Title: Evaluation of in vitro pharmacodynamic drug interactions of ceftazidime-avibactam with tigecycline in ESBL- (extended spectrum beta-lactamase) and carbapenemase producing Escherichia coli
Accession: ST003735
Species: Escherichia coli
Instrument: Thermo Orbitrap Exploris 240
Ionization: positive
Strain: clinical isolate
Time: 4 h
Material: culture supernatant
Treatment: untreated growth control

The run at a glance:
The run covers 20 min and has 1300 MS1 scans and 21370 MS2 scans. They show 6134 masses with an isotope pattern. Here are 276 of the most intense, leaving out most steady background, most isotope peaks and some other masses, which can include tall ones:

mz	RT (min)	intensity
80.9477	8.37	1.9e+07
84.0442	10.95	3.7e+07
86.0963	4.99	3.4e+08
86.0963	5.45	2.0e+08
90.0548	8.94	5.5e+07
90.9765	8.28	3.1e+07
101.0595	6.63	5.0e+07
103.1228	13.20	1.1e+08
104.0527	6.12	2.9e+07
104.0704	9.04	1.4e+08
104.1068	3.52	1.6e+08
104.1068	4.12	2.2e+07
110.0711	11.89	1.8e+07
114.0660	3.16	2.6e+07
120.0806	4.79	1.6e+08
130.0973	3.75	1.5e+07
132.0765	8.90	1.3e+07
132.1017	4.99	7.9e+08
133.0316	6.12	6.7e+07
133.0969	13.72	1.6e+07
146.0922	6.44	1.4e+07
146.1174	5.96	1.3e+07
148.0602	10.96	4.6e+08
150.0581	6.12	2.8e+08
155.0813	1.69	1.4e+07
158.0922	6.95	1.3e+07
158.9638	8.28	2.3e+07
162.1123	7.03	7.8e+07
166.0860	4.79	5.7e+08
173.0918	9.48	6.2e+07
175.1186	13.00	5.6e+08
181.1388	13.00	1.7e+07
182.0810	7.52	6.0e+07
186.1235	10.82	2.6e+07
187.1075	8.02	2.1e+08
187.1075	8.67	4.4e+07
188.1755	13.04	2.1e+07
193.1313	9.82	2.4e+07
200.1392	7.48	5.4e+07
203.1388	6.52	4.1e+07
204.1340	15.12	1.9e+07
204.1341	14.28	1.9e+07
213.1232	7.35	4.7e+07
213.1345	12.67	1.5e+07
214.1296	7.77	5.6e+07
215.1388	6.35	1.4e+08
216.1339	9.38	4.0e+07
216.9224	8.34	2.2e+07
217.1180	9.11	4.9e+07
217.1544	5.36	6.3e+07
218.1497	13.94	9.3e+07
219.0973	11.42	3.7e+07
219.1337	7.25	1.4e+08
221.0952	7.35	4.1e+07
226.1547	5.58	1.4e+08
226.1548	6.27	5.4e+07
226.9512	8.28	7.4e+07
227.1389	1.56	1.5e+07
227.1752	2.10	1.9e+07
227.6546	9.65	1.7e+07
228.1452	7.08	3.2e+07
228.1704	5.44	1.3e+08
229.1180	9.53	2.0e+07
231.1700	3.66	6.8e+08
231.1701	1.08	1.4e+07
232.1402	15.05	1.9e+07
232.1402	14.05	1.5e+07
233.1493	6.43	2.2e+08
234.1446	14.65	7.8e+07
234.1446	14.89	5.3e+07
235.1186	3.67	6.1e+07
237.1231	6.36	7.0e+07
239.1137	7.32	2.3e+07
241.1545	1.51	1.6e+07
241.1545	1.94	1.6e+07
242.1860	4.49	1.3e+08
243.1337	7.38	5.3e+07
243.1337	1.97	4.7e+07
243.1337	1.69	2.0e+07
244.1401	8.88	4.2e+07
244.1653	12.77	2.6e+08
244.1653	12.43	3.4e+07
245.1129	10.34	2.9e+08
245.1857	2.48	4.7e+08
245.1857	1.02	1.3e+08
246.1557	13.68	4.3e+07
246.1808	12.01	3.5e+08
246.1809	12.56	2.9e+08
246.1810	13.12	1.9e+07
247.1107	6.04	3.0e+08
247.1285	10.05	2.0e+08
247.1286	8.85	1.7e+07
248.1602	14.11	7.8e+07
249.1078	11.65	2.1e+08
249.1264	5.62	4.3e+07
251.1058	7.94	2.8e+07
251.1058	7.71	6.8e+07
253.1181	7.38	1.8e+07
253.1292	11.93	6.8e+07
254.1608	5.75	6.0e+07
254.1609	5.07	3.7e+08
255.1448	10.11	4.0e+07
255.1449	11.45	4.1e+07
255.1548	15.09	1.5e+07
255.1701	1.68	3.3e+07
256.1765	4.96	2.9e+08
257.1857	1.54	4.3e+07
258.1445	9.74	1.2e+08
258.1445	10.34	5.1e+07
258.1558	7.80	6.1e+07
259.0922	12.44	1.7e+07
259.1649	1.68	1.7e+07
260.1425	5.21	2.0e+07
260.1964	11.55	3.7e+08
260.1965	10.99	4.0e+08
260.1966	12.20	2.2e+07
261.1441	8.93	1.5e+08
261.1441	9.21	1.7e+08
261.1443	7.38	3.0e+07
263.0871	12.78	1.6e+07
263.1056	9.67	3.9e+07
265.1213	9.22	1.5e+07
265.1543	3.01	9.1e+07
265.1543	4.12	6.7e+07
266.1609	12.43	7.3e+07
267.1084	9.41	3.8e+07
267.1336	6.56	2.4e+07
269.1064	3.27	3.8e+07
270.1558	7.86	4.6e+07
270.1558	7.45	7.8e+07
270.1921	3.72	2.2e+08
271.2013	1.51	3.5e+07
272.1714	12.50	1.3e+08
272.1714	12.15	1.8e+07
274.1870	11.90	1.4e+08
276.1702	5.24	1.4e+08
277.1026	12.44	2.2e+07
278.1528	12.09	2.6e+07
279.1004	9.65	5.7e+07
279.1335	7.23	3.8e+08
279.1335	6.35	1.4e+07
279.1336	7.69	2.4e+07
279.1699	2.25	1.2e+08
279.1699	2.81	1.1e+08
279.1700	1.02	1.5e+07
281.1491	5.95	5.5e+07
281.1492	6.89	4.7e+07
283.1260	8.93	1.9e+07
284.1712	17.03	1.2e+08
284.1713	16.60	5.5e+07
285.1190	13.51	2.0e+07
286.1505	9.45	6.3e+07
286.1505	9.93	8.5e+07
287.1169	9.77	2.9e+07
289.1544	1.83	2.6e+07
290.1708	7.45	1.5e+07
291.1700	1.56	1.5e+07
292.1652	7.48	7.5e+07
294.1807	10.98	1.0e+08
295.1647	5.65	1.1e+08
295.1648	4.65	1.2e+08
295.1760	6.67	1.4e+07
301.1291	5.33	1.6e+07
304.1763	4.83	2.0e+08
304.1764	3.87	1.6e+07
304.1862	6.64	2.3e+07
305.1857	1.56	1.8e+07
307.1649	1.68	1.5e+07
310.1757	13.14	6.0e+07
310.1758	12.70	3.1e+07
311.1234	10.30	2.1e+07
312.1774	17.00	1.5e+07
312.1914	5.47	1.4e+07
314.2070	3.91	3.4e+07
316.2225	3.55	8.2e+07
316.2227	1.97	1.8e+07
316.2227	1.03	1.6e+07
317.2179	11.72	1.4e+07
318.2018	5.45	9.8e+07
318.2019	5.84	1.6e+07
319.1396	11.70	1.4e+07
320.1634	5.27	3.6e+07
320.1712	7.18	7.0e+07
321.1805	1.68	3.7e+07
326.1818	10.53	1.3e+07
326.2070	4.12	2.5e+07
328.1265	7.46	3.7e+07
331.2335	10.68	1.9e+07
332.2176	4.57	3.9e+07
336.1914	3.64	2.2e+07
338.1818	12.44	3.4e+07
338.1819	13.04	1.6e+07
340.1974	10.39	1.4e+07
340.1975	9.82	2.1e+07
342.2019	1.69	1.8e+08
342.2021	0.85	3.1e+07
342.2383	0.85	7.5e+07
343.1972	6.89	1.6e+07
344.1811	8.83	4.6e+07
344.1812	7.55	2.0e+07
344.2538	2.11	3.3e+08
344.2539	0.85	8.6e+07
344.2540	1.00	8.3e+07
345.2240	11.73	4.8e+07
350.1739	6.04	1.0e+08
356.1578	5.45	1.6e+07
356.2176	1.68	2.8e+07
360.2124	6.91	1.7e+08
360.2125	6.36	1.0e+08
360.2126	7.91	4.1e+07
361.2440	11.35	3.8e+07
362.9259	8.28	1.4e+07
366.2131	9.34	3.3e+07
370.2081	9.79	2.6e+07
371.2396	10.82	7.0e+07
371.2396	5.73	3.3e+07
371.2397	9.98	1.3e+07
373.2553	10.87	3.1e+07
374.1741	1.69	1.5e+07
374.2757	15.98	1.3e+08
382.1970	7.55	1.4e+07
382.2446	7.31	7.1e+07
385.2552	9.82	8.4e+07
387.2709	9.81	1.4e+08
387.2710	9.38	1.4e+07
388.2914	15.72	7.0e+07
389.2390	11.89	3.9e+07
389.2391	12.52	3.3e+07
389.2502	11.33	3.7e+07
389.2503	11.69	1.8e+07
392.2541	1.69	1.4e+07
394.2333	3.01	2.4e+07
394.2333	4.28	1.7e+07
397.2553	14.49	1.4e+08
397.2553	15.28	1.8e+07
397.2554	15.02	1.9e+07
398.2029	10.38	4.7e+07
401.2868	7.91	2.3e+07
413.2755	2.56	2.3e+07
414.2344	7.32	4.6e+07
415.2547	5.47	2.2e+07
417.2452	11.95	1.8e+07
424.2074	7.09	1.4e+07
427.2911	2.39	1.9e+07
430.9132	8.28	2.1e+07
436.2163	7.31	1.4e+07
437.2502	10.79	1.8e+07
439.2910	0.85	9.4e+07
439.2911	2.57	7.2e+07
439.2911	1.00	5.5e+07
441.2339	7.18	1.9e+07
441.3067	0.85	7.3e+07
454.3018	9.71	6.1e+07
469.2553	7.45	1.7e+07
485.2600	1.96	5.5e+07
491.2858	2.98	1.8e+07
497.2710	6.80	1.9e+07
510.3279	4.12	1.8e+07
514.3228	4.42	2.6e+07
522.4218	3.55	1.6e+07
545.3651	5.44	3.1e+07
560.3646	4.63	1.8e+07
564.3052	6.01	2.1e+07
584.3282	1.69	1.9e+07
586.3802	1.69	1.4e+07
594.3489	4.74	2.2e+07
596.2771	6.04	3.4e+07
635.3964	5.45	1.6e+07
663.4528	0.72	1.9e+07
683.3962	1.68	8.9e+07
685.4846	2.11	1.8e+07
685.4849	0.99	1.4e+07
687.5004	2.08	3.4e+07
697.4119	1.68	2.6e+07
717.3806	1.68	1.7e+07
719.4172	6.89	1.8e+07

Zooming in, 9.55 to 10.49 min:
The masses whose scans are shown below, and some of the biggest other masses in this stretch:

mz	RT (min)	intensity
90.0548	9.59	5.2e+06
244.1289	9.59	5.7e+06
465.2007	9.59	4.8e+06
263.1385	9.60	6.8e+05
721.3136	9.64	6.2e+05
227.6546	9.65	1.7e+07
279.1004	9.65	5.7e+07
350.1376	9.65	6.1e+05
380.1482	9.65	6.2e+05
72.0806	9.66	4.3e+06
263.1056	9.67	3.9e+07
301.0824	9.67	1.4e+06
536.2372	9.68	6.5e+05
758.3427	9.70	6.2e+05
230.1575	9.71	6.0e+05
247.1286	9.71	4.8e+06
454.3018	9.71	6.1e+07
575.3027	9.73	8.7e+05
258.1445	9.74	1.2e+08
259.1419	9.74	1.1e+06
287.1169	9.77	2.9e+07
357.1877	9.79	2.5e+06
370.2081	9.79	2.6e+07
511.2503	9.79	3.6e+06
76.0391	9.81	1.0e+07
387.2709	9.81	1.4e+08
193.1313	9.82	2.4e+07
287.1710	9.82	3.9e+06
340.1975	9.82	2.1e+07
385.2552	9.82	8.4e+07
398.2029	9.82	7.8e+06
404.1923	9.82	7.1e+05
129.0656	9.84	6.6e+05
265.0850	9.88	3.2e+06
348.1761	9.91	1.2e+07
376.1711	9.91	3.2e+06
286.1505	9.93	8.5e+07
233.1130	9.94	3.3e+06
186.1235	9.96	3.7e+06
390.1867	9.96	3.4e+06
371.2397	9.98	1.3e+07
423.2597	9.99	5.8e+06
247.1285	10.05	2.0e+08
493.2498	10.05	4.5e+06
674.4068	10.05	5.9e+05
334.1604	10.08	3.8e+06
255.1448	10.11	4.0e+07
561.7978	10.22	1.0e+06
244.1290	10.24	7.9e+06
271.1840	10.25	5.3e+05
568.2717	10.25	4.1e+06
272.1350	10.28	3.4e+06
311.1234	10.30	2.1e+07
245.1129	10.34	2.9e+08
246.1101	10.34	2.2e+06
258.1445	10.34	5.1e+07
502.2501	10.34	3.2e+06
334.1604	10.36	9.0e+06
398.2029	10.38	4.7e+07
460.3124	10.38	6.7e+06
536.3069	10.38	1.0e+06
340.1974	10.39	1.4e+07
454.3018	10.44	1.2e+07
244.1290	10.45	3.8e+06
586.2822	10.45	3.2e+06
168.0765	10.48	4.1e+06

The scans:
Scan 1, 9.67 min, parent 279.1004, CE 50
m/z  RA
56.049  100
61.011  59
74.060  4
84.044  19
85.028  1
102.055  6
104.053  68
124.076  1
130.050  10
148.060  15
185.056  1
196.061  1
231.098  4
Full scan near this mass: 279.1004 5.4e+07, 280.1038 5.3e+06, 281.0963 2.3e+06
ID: [M+H]+ of C10H18N2O5S; a weak lead is Met-Glu, CSCCC(N)C(=O)NC(CCC(=O)O)C(=O)O or something close to it. Class: Carboxylic acids and derivatives.
Peaks:
56.049 = C3H6N+
61.011 = C2H5S+
74.060 = C3H8NO+
84.044 = C4H6NO+ loss of C6H13NO4S
102.055 = C4H8NO2+ loss of C6H11NO3S
104.053 = C4H10NS+ loss of C6H9NO5
130.050 = C5H8NO3+ loss of C5H11NO2S
148.060 = C5H10NO4+ loss of C5H9NOS

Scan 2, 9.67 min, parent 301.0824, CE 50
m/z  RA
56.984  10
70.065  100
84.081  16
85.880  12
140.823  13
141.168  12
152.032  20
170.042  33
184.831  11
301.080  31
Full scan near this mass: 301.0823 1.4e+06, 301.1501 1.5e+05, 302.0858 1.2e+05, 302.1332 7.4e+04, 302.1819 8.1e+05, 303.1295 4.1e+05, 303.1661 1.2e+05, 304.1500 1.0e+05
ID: Appears at about the same time as scan 1, and together they fit one molecule, C10H18N2O5S, as [M+H]+ there and [M+Na]+ here. The ion is then C10H18N2NaO5S+.
Structure candidates for C10H18N2O5S [M+Na]+, most likely first:
Met-Glu, CSCCC(N)C(=O)NC(CCC(=O)O)C(=O)O (11%)
none of these (89%)
Peaks:
70.065 = C4H8N+
84.081 = C5H10N+
152.032 = C5H7NNaO3+ loss of C5H11NO2S
170.042 = C5H9NNaO4+ loss of C5H9NOS
301.080 = precursor

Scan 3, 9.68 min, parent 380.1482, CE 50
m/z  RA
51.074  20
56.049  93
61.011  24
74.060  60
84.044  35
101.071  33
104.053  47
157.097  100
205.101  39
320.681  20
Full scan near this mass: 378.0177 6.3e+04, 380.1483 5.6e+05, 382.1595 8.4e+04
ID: [M+H]+ of C14H25N3O7S; a weak lead is Thr-Met-Glu, CSCCC(NC(=O)C(N)C(C)O)C(=O)NC(CCC(=O)O)C(=O)O or something close to it.
Peaks:
56.049 = C3H6N+
61.011 = C2H5S+
74.060 = C3H8NO+
84.044 = C4H6NO+
101.071 = C4H9N2O+
104.053 = C4H10NS+
157.097 = C7H13N2O2+
205.101 = C8H17N2O2S+ loss of C6H9NO5

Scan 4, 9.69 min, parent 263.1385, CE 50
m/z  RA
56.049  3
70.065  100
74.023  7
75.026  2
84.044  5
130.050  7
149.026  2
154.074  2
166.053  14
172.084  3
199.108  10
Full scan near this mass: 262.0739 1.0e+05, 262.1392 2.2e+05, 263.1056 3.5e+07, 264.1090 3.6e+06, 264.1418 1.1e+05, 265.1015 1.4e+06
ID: Ion formula probably C14H19N2O3+. May be an in-source fragment. The spectrum may be mixed.
Peaks:
70.065 = C4H8N+ loss of C10H11NO3
74.023 = C2H4NO2+ loss of C12H15NO
84.044 = C4H6NO+ loss of C10H13NO2
130.050 = C5H8NO3+ loss of C9H11N
166.053 = C11H6N2+•
199.108 = C9H15N2O3+ loss of C5H4

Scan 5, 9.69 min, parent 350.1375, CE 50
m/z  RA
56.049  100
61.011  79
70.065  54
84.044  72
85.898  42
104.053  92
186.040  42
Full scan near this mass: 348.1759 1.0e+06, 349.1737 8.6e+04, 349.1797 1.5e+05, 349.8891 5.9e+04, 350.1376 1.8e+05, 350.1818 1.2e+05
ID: [M+H]+ of C13H23N3O6S; a weak lead is Met-Glu-Ala, CSCCC(N)C(=O)NC(CCC(=O)O)C(=O)NC(C)C(=O)O or something close to it.
Structure candidates for C13H23N3O6S [M+H]+, most likely first:
Met-Glu-Ala, CSCCC(N)C(=O)NC(CCC(=O)O)C(=O)NC(C)C(=O)O (30%)
Met-Ala-Glu, CSCCC(N)C(=O)NC(C)C(=O)NC(CCC(=O)O)C(=O)O (5%)
none of these (65%)
Peaks:
56.049 = C3H6N+
61.011 = C2H5S+
70.065 = C4H8N+
84.044 = C4H6NO+
104.053 = C4H10NS+
186.040 = C7H8NO5+ loss of C6H16N2OS

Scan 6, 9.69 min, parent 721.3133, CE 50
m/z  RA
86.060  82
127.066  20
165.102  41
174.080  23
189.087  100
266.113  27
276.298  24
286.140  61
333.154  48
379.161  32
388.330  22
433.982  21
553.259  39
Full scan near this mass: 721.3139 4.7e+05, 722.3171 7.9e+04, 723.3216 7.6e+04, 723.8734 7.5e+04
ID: Small ions: 165.102 C9H13N2O+, 86.060 C4H8NO+. Ranked ion formulas (unconfirmed): C30H49N4O16+, score 0.38. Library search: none.

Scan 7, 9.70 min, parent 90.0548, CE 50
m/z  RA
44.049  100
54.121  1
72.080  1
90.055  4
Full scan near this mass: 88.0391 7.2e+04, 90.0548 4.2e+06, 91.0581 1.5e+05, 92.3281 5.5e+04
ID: Ion formula C3H8NO2+; adduct and structure open. May be an in-source fragment.
Peaks:
44.049 = C2H6N+ loss of CH2O2
90.055 = precursor

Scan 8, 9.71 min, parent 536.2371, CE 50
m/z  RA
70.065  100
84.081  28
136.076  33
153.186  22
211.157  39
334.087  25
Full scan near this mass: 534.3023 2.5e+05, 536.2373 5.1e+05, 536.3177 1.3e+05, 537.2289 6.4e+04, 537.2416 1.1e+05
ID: Ranked ion formulas (unconfirmed): C30H35FN3O3S+, score 0.55. The first would be C30H34FN3O3S as [M+H]+. Under C30H35FN3O3S+: fragments: 334.087 C20H13FNO3+, 84.081 C5H10N+, 70.065 C4H8N+. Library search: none.

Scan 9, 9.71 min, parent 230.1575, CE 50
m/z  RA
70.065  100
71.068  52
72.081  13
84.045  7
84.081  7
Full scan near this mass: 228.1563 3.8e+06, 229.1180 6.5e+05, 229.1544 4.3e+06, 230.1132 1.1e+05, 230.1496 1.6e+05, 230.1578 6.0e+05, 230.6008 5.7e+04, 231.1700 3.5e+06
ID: Ion formula C11H21N2O3+; adduct and structure open. What was isolated is the M+1 isotope of that ion.

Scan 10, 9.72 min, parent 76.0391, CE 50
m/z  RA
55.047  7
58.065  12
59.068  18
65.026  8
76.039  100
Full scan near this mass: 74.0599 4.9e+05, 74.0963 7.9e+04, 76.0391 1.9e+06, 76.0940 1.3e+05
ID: Ion formula probably C2H6NO2+.

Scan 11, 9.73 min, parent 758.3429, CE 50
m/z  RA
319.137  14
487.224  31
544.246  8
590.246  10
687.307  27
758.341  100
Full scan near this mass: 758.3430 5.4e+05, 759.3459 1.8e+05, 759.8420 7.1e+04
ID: Likely formula C32H49N9O11 ([M+Na]+, ion C32H49N9NaO11+). A better scan would help confirm this.
Peaks:
687.307 = C29H44N8NaO10+ loss of C3H5NO
758.341 = precursor

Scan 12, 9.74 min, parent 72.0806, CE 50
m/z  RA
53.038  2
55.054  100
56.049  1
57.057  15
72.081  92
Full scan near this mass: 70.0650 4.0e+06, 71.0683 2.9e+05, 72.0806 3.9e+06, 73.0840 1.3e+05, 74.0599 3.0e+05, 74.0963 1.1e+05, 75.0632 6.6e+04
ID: Ion formula C4H10N+; adduct and structure open. May be an in-source fragment.
Peaks:
55.054 = C4H7+ loss of NH3
72.081 = precursor

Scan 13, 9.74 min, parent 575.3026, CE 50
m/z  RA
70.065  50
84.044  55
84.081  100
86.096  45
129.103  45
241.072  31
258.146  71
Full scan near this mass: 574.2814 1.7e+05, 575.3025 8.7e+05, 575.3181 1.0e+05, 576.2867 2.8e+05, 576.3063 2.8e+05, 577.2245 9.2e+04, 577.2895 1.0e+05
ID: Ion formula probably C24H43N6O10+.
Peaks:
70.065 = C4H8N+
84.044 = C4H6NO+
84.081 = C5H10N+
86.096 = C5H12N+
129.103 = C6H13N2O+
241.072 = C12H9N4O2+

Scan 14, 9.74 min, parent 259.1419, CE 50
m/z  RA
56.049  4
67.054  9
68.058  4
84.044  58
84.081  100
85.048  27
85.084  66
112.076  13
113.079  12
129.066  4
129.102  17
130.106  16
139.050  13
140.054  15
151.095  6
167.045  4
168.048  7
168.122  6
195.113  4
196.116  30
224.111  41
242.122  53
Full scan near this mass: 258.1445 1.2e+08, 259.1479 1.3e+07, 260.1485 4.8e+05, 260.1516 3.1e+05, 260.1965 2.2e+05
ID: Small ions: 139.050 C6H7N2O2+, 129.102 C6H13N2O+, 112.076 C6H10NO+, 84.081 C5H10N+, 84.044 C4H6NO+, 67.054 C5H7+. Commonly read as 84.081 (lysine or pipecolate immonium), 84.044 (glutamate or glutamine fragment), though other structures fit. Formula: undetermined. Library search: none. The spectrum may be mixed.

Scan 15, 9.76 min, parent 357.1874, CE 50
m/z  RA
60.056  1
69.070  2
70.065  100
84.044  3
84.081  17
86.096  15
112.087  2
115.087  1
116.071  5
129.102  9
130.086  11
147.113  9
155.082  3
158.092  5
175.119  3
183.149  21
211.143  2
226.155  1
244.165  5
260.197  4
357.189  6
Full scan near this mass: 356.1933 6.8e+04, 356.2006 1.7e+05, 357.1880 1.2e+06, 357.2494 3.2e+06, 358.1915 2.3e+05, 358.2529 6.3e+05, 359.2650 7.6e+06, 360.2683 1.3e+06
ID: Ion formula probably C14H25N6O5+. The spectrum may be mixed.
Structure candidates for C14H24N6O5 [M+H]+, most likely first:
PyroGlu-Ala-Arg, CC(NC(=O)C1CCC(=O)N1)C(=O)NC(CCCN=C(N)N)C(=O)O (25%)
none of these (75%)
Peaks:
70.065 = C4H8N+
84.081 = C5H10N+
86.096 = C5H12N+
116.071 = C5H10NO2+
129.102 = C6H13N2O+
130.086 = C6H12NO2+
147.113 = C6H15N2O2+
158.092 = C6H12N3O2+ loss of C8H13N3O3
183.149 = C10H19N2O+ loss of C4H6N4O4
244.165 = C11H22N3O3+ loss of C3H3N3O2
357.189 = precursor

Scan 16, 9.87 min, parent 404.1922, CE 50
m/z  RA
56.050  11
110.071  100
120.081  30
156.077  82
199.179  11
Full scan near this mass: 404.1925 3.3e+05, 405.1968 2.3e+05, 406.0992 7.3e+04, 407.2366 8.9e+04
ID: Small ions: 156.077 C6H10N3O2+, 120.081 C8H10N+, 110.071 C5H8N3+, 56.050 C3H6N+. Commonly read as 120.081 (phenylalanine immonium), 110.071 (histidine immonium), though other structures fit. Formula: undetermined. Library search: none.

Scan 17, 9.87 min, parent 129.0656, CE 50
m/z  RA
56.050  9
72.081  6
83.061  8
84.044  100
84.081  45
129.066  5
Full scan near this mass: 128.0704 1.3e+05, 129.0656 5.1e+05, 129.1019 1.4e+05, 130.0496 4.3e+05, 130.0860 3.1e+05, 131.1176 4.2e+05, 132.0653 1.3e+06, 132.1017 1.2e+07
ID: Ion formula C5H9N2O2+; adduct and structure open. Class: Carboxylic acids and derivatives.
Peaks:
56.050 = C3H6N+ loss of C2H3NO2
83.061 = C4H7N2+ loss of CH2O2
84.044 = C4H6NO+ loss of CH3NO
129.066 = precursor

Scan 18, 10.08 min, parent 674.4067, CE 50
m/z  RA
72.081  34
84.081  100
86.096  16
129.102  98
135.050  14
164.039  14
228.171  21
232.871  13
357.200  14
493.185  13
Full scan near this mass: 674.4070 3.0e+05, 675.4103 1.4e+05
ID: Small ions: 129.102 C6H13N2O+, 86.096 C5H12N+, 84.081 C5H10N+, 72.081 C4H10N+. Commonly read as 86.096 (leucine or isoleucine immonium), 84.081 (lysine or pipecolate immonium), though other structures fit. Formula: undetermined. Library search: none.

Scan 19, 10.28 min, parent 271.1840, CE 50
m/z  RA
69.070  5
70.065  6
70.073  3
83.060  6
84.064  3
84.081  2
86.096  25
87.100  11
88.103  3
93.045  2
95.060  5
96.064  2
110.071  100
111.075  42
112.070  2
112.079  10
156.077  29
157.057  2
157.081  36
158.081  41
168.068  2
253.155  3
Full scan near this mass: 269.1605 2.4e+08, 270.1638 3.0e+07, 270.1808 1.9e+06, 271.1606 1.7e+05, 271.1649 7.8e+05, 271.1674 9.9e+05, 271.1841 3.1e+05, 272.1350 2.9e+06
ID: Ion formula probably C13H24N3O3+. What was isolated is the M+1 isotope of that ion. The spectrum may be mixed.

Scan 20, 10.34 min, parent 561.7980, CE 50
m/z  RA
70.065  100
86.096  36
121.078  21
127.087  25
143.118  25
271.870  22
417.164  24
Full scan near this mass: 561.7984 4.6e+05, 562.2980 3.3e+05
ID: Small ions: 143.118 C7H15N2O+, 127.087 C6H11N2O+, 86.096 C5H12N+, 70.065 C4H8N+. Commonly read as 86.096 (leucine or isoleucine immonium), 70.065 (proline immonium), though other structures fit. Formula: undetermined. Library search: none.

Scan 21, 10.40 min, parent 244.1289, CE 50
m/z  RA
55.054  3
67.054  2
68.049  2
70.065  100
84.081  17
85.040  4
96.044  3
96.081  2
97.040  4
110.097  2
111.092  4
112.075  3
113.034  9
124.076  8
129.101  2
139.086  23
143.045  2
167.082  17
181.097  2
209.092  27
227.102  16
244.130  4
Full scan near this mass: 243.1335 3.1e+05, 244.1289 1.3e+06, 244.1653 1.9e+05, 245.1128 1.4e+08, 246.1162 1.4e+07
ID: Ion formula C10H18N3O4+; adduct and structure open.
Peaks:
70.065 = C4H8N+ loss of C6H10N2O4
84.081 = C5H10N+ loss of C5H8N2O4
85.040 = C3H5N2O+ loss of C7H13NO3
113.034 = C4H5N2O2+ loss of C6H13NO2
124.076 = C7H10NO+ loss of C3H8N2O3
139.086 = C7H11N2O+ loss of C3H7NO3
167.082 = C8H11N2O2+ loss of C2H7NO2
209.092 = C10H13N2O3+ loss of H2O + NH3
227.102 = C10H15N2O4+ loss of NH3
244.130 = precursor

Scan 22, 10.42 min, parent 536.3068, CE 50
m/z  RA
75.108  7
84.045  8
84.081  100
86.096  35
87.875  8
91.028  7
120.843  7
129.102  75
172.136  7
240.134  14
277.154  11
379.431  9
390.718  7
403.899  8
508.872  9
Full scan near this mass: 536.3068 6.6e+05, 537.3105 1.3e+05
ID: Likely formula C26H41N5O7 ([M+H]+, ion C26H42N5O7+).
Structure candidates for C26H41N5O7 [M+H]+, most likely first:
CCC(C)C(N)C(=O)NC(CCC(=O)O)C(=O)NC(CCCCN)C(=O)NC(Cc1ccccc1)C(=O)O (in silico) (20%)
none of these (80%)
Peaks:
84.045 = C4H6NO+
84.081 = C5H10N+
86.096 = C5H12N+
91.028 = C5H3N2+
129.102 = C6H13N2O+
240.134 = C11H18N3O3+
277.154 = C15H21N2O3+

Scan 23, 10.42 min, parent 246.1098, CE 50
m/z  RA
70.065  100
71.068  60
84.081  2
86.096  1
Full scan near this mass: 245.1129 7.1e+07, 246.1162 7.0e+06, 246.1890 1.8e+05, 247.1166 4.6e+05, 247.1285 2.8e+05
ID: Ion formula C12H17NNaO3+; adduct and structure open. Another ion of the same compound would help confirm this.
Peaks:
70.065 = C4H8N+ loss of C8H9NaO3

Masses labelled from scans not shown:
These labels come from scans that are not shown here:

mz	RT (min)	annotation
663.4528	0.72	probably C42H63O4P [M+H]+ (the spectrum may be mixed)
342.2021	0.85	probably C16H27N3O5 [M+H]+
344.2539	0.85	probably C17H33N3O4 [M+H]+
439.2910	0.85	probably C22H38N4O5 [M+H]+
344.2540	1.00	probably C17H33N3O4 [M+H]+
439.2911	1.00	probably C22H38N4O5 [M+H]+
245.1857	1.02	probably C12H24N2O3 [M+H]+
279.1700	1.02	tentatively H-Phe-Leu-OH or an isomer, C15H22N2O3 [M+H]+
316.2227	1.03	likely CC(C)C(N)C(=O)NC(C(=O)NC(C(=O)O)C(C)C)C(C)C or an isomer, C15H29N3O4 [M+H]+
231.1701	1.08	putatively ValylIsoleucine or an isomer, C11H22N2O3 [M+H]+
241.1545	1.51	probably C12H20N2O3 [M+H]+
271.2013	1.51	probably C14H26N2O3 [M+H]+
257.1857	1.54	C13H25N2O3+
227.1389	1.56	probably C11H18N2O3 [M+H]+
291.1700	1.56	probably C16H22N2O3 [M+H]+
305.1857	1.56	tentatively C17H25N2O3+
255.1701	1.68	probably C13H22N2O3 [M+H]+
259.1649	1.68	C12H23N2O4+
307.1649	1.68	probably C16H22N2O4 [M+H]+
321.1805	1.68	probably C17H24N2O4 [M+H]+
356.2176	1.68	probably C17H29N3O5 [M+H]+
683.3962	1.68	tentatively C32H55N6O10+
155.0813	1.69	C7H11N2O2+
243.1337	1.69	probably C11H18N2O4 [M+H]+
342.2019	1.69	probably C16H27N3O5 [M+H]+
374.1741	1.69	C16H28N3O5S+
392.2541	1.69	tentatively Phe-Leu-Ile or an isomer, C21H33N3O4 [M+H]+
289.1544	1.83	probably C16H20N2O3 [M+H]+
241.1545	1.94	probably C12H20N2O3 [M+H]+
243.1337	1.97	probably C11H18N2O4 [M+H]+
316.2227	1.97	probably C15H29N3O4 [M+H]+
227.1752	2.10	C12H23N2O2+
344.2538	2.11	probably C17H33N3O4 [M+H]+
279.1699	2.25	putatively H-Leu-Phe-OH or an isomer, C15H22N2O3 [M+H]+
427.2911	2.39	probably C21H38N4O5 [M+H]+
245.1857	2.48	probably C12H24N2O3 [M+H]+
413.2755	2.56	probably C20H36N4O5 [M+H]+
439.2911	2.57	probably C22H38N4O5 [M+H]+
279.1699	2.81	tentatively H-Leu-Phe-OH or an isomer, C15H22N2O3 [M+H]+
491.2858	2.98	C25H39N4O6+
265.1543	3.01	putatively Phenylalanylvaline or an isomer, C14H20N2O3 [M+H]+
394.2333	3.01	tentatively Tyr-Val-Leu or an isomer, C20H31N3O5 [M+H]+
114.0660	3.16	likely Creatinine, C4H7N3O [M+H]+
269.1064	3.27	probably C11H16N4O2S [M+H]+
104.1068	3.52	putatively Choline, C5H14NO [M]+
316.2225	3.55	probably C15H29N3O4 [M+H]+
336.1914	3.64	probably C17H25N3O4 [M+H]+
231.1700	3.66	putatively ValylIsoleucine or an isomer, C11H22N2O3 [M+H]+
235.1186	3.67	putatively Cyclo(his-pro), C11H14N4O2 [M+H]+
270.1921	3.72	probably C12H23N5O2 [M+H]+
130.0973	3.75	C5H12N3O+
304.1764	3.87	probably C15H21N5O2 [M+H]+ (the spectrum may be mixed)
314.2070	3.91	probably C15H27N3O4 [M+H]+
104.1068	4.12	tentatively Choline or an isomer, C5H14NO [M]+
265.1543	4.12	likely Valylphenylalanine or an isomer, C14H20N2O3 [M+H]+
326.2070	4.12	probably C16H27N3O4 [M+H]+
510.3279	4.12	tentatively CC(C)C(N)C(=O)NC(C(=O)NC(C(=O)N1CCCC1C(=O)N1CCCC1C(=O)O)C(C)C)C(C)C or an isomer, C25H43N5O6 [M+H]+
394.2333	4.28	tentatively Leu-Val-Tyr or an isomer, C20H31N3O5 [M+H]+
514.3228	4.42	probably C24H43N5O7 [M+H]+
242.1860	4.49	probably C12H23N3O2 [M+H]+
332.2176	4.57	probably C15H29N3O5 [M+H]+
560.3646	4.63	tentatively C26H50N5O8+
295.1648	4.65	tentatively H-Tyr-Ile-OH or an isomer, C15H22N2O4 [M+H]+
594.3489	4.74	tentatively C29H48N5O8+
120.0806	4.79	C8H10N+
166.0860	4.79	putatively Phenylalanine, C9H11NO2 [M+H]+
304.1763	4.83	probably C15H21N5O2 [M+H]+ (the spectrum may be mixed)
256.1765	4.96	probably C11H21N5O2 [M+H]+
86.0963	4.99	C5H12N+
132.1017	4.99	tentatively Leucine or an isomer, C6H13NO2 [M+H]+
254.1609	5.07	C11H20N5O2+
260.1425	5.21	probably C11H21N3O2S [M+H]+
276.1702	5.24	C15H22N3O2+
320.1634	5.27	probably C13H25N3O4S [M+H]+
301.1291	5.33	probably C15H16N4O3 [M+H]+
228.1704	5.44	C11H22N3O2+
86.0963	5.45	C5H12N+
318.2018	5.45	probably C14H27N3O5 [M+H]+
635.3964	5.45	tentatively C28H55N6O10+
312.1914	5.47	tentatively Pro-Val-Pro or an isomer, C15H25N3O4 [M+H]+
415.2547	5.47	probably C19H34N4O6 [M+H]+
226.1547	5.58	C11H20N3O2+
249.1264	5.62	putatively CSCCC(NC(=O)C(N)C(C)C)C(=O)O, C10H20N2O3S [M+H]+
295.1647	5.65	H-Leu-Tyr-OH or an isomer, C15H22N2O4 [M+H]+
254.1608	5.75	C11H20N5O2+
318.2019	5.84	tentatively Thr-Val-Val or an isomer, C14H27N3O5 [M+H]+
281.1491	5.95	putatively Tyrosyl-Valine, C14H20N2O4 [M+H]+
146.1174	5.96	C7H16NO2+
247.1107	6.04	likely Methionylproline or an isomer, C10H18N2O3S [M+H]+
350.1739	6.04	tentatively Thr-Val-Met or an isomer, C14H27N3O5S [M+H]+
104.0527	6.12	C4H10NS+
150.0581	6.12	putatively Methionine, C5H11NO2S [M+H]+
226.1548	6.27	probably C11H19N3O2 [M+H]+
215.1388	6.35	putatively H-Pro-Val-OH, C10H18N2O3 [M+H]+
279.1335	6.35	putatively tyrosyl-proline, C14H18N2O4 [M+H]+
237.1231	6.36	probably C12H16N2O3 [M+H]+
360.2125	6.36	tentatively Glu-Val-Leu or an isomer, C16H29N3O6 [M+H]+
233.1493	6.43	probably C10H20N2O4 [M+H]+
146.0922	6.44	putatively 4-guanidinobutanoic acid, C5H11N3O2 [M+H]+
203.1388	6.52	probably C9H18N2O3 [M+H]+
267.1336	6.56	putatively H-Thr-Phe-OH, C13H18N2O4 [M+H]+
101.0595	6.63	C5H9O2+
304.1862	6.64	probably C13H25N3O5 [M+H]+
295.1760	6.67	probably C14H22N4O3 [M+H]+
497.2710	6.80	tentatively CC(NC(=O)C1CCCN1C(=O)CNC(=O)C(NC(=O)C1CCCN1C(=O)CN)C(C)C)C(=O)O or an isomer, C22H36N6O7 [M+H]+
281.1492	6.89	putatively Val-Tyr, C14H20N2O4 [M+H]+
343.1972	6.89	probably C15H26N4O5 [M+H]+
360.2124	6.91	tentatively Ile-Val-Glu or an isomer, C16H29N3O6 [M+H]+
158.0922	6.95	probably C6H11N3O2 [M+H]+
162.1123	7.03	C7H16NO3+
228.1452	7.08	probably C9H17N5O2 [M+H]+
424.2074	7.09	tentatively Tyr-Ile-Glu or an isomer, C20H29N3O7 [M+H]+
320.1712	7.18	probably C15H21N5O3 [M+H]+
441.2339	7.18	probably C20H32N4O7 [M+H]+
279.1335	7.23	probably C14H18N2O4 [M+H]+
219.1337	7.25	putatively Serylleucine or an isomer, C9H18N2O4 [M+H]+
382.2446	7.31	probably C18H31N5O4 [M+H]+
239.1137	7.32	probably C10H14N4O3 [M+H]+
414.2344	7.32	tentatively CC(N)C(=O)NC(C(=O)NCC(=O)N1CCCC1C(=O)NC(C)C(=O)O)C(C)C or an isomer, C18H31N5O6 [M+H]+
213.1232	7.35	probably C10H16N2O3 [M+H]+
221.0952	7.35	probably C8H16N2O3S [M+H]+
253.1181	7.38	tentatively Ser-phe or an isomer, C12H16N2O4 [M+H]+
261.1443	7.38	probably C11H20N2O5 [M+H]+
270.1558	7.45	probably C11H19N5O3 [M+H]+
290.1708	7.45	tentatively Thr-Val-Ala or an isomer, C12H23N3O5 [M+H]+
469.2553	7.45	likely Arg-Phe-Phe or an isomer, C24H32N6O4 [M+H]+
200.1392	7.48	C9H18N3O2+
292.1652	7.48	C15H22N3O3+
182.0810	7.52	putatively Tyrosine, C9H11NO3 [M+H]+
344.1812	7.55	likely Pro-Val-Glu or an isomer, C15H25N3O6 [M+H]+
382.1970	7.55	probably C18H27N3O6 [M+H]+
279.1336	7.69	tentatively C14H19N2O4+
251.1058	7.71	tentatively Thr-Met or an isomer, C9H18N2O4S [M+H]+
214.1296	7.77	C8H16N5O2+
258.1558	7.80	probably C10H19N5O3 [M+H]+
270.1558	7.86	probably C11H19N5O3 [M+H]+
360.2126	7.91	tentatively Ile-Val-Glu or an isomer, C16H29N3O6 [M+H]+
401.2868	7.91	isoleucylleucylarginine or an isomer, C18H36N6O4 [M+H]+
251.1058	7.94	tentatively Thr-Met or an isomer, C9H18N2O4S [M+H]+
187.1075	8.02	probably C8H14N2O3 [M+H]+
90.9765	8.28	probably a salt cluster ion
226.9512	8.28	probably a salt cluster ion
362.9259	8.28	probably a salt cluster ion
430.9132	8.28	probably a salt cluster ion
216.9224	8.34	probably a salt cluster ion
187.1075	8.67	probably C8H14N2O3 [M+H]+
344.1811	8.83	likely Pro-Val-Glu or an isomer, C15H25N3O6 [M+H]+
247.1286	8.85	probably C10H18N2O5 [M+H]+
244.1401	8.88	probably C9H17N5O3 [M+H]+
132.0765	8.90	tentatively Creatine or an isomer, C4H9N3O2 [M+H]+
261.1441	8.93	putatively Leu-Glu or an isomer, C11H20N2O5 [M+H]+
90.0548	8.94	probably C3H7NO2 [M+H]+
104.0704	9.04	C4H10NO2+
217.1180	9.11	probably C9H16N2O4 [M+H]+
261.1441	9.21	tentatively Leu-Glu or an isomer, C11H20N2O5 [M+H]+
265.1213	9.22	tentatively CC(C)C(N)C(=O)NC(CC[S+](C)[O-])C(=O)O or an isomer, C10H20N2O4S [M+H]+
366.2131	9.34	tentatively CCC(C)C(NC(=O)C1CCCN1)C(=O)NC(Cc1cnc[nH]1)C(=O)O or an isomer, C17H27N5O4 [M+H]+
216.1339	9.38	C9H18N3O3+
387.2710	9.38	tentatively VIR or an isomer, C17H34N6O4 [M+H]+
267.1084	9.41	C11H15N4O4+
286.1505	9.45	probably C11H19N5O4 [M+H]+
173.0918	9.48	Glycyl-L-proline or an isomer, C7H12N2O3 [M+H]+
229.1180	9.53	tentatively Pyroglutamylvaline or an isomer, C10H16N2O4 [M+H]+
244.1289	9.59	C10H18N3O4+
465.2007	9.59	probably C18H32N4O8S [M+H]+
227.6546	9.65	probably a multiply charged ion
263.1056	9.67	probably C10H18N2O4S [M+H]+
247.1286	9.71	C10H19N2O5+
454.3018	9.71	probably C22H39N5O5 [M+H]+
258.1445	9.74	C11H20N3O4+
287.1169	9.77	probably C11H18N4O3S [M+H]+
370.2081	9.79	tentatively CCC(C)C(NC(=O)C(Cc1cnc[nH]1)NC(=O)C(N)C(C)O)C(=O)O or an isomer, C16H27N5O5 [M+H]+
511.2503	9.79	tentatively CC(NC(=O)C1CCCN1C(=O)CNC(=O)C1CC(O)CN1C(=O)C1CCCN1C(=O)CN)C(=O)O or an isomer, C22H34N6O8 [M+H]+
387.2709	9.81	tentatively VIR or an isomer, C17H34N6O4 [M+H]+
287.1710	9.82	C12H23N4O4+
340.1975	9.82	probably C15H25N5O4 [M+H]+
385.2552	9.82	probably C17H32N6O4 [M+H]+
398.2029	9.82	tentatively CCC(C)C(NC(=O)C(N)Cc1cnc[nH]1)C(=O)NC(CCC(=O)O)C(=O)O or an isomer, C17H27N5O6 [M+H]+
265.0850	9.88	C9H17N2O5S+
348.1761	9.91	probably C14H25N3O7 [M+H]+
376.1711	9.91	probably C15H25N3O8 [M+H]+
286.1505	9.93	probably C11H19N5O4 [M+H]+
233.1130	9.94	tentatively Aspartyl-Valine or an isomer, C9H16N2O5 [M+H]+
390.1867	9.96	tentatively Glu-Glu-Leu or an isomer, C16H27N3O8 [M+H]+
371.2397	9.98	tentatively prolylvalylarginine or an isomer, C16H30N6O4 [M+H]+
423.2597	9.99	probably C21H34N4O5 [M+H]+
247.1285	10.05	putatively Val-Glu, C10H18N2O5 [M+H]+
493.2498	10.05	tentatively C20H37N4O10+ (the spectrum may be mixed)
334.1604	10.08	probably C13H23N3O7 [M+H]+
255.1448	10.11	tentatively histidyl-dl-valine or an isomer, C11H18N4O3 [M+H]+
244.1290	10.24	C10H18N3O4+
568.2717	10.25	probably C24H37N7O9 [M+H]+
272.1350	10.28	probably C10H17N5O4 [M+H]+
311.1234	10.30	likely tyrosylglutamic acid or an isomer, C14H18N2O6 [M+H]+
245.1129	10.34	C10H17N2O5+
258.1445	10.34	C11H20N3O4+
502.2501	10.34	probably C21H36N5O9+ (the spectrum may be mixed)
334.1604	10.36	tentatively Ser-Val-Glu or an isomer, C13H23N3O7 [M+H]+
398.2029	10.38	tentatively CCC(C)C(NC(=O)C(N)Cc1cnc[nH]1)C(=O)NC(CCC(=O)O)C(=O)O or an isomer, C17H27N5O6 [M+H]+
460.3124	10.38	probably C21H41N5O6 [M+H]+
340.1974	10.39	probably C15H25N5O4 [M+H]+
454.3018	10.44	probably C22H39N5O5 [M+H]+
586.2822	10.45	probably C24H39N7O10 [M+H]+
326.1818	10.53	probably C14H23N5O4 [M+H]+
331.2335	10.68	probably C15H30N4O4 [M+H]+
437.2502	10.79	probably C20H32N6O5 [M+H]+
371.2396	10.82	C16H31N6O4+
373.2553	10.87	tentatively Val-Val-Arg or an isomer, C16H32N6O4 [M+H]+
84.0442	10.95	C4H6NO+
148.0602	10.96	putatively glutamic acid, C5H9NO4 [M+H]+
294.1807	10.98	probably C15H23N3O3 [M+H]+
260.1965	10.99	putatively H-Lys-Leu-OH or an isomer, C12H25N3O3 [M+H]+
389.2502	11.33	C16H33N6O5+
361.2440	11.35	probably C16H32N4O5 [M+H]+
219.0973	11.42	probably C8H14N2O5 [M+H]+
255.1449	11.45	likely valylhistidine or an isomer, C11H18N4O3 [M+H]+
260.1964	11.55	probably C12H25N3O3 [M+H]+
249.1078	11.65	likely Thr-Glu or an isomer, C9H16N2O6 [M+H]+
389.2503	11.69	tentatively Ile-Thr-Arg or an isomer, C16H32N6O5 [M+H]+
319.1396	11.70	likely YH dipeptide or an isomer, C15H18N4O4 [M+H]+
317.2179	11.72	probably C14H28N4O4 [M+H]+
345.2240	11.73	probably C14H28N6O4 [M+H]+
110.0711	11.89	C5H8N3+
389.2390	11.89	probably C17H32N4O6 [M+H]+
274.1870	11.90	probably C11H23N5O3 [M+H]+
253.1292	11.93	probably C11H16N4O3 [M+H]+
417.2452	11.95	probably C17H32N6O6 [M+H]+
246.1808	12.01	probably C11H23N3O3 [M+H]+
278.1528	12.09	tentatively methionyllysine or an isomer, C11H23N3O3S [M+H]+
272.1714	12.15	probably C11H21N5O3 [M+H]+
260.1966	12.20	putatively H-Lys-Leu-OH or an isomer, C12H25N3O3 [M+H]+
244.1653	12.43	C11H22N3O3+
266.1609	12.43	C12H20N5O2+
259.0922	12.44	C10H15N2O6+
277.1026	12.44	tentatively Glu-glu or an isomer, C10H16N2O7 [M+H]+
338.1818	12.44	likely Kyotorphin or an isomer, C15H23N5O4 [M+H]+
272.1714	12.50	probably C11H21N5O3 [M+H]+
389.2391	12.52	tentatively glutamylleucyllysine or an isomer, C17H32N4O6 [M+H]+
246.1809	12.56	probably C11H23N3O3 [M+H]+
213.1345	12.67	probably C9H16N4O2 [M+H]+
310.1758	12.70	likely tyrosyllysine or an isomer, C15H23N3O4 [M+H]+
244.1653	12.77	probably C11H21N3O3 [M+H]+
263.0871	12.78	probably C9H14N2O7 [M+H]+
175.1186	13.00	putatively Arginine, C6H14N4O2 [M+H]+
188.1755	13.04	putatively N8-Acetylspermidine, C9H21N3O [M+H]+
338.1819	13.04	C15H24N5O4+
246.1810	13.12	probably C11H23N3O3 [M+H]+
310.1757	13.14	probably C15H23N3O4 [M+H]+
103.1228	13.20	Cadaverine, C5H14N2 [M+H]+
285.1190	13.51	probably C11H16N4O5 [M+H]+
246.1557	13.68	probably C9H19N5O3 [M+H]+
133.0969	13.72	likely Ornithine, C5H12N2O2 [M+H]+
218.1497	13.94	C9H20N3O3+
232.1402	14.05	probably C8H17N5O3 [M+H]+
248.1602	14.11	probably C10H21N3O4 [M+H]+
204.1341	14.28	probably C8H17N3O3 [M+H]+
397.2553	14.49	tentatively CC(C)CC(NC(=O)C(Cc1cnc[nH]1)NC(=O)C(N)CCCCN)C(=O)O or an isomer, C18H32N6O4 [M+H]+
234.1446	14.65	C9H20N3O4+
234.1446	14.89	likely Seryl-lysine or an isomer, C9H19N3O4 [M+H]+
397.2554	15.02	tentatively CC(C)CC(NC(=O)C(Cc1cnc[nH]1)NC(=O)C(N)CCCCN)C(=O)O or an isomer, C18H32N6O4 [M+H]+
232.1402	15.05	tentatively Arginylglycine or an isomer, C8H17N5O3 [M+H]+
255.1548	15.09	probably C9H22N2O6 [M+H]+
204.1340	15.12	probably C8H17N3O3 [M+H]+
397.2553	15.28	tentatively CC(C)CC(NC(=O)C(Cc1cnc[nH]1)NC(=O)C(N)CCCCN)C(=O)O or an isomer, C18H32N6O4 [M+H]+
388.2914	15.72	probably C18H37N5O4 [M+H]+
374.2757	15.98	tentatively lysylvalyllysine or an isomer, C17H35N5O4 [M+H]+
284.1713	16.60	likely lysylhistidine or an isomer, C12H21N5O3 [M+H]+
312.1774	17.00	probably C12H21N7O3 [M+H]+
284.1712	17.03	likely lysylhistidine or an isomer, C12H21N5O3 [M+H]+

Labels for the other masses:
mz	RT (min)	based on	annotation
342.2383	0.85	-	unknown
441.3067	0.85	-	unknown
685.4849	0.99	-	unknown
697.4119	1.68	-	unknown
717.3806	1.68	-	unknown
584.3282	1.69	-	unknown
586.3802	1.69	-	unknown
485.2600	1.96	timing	probably [2M+H]+ of the molecule that gives 243.1337 (C11H18N2O4)
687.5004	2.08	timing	probably [2M+H]+ of the molecule that gives 344.2538 (C17H33N3O4)
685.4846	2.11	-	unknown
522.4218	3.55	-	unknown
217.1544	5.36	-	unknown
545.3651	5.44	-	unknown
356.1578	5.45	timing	probably [M+K]+ of the molecule that gives 318.2018 (C14H27N3O5)
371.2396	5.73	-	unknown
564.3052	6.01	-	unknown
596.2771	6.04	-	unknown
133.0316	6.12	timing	probably [M+H-NH3]+ of the molecule that gives 150.0581 (putatively Methionine)
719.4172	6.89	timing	probably [2M+H]+ of the molecule that gives 360.2124 (tentatively Ile-Val-Glu or an isomer)
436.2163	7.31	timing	probably [M+Na]+ of the molecule that gives 414.2344 (C18H31N5O6)
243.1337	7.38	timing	probably [M+H-H2O]+ of the molecule that gives 261.1443 (C11H20N2O5)
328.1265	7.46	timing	probably [M+K]+ of the molecule that gives 290.1708 (tentatively Thr-Val-Ala or an isomer)
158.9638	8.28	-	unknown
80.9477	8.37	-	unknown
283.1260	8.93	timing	probably [M+Na]+ of the molecule that gives 261.1441 (putatively Leu-Glu or an isomer)
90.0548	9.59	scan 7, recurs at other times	C3H8NO2+ (perhaps background, or a peak's tail)
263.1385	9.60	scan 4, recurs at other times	tentatively C14H19N2O3+ (the spectrum may be mixed) (perhaps background, or a peak's tail)
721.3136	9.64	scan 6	unknown
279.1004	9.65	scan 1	tentatively Met-Glu or an isomer, C10H18N2O5S [M+H]+
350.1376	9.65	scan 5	tentatively Met-Glu-Ala or an isomer, C13H23N3O6S [M+H]+
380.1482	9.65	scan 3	tentatively Thr-Met-Glu or an isomer, C14H25N3O7S [M+H]+
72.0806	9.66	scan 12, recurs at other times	C4H10N+ (perhaps background, or a peak's tail)
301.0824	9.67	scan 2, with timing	probably [M+Na]+ of the molecule that gives 279.1004 (tentatively Met-Glu or an isomer)
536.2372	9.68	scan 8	unknown
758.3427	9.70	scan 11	probably C32H49N9O11 [M+Na]+
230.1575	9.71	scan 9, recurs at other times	perhaps an isotope peak of C11H21N2O3+ (perhaps background, or a peak's tail)
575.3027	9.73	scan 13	tentatively C24H43N6O10+
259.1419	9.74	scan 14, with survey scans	probably an isotope peak of 258.1445
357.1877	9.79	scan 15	tentatively C14H25N6O5+ (the spectrum may be mixed)
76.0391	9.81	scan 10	tentatively C2H6NO2+
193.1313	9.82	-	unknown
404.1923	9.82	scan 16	unknown
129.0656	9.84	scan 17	C5H9N2O2+
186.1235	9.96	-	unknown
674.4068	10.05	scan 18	unknown
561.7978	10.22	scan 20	unknown
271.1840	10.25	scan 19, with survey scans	probably an isotope peak of 270.1808
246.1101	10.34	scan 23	probably C12H17NNaO3+
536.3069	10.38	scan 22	probably C26H41N5O7 [M+H]+
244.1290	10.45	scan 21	C10H18N3O4+
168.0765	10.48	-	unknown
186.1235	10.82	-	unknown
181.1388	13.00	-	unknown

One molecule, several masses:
- At 1.97 min, 2 masses probably come from one molecule, C11H18N2O4: 243.1337 [M+H]+ and 485.2600 [2M+H]+.
- At 2.11 min, 2 masses probably come from one molecule, C17H33N3O4: 344.2538 [M+H]+ and 687.5004 [2M+H]+.
- At 5.45 min, 2 masses probably come from one molecule, C14H27N3O5: 318.2018 [M+H]+ and 356.1578 [M+K]+.
- At 6.12 min, 2 masses probably come from one molecule, putatively Methionine (C5H11NO2S): 150.0581 [M+H]+ and 133.0316 [M+H-NH3]+.
- At 6.91 min, 2 masses probably come from one molecule, tentatively Ile-Val-Glu or an isomer (C16H29N3O6): 360.2124 [M+H]+ and 719.4172 [2M+H]+.
- At 7.32 min, 2 masses probably come from one molecule, tentatively CC(N)C(=O)NC(C(=O)NCC(=O)N1CCCC1C(=O)NC(C)C(=O)O)C(C)C or an isomer (C18H31N5O6): 414.2344 [M+H]+ and 436.2163 [M+Na]+.
- At 7.38 min, 2 masses probably come from one molecule, C11H20N2O5: 261.1443 [M+H]+ and 243.1337 [M+H-H2O]+.
- At 7.45 min, 2 masses probably come from one molecule, tentatively Thr-Val-Ala or an isomer (C12H23N3O5): 290.1708 [M+H]+ and 328.1265 [M+K]+.
- At 8.93 min, 2 masses probably come from one molecule, putatively Leu-Glu or an isomer (C11H20N2O5): 261.1441 [M+H]+ and 283.1260 [M+Na]+.
- At 9.65 min, 2 masses probably come from one molecule, tentatively Met-Glu or an isomer (C10H18N2O5S): 279.1004 [M+H]+ and 301.0824 [M+Na]+.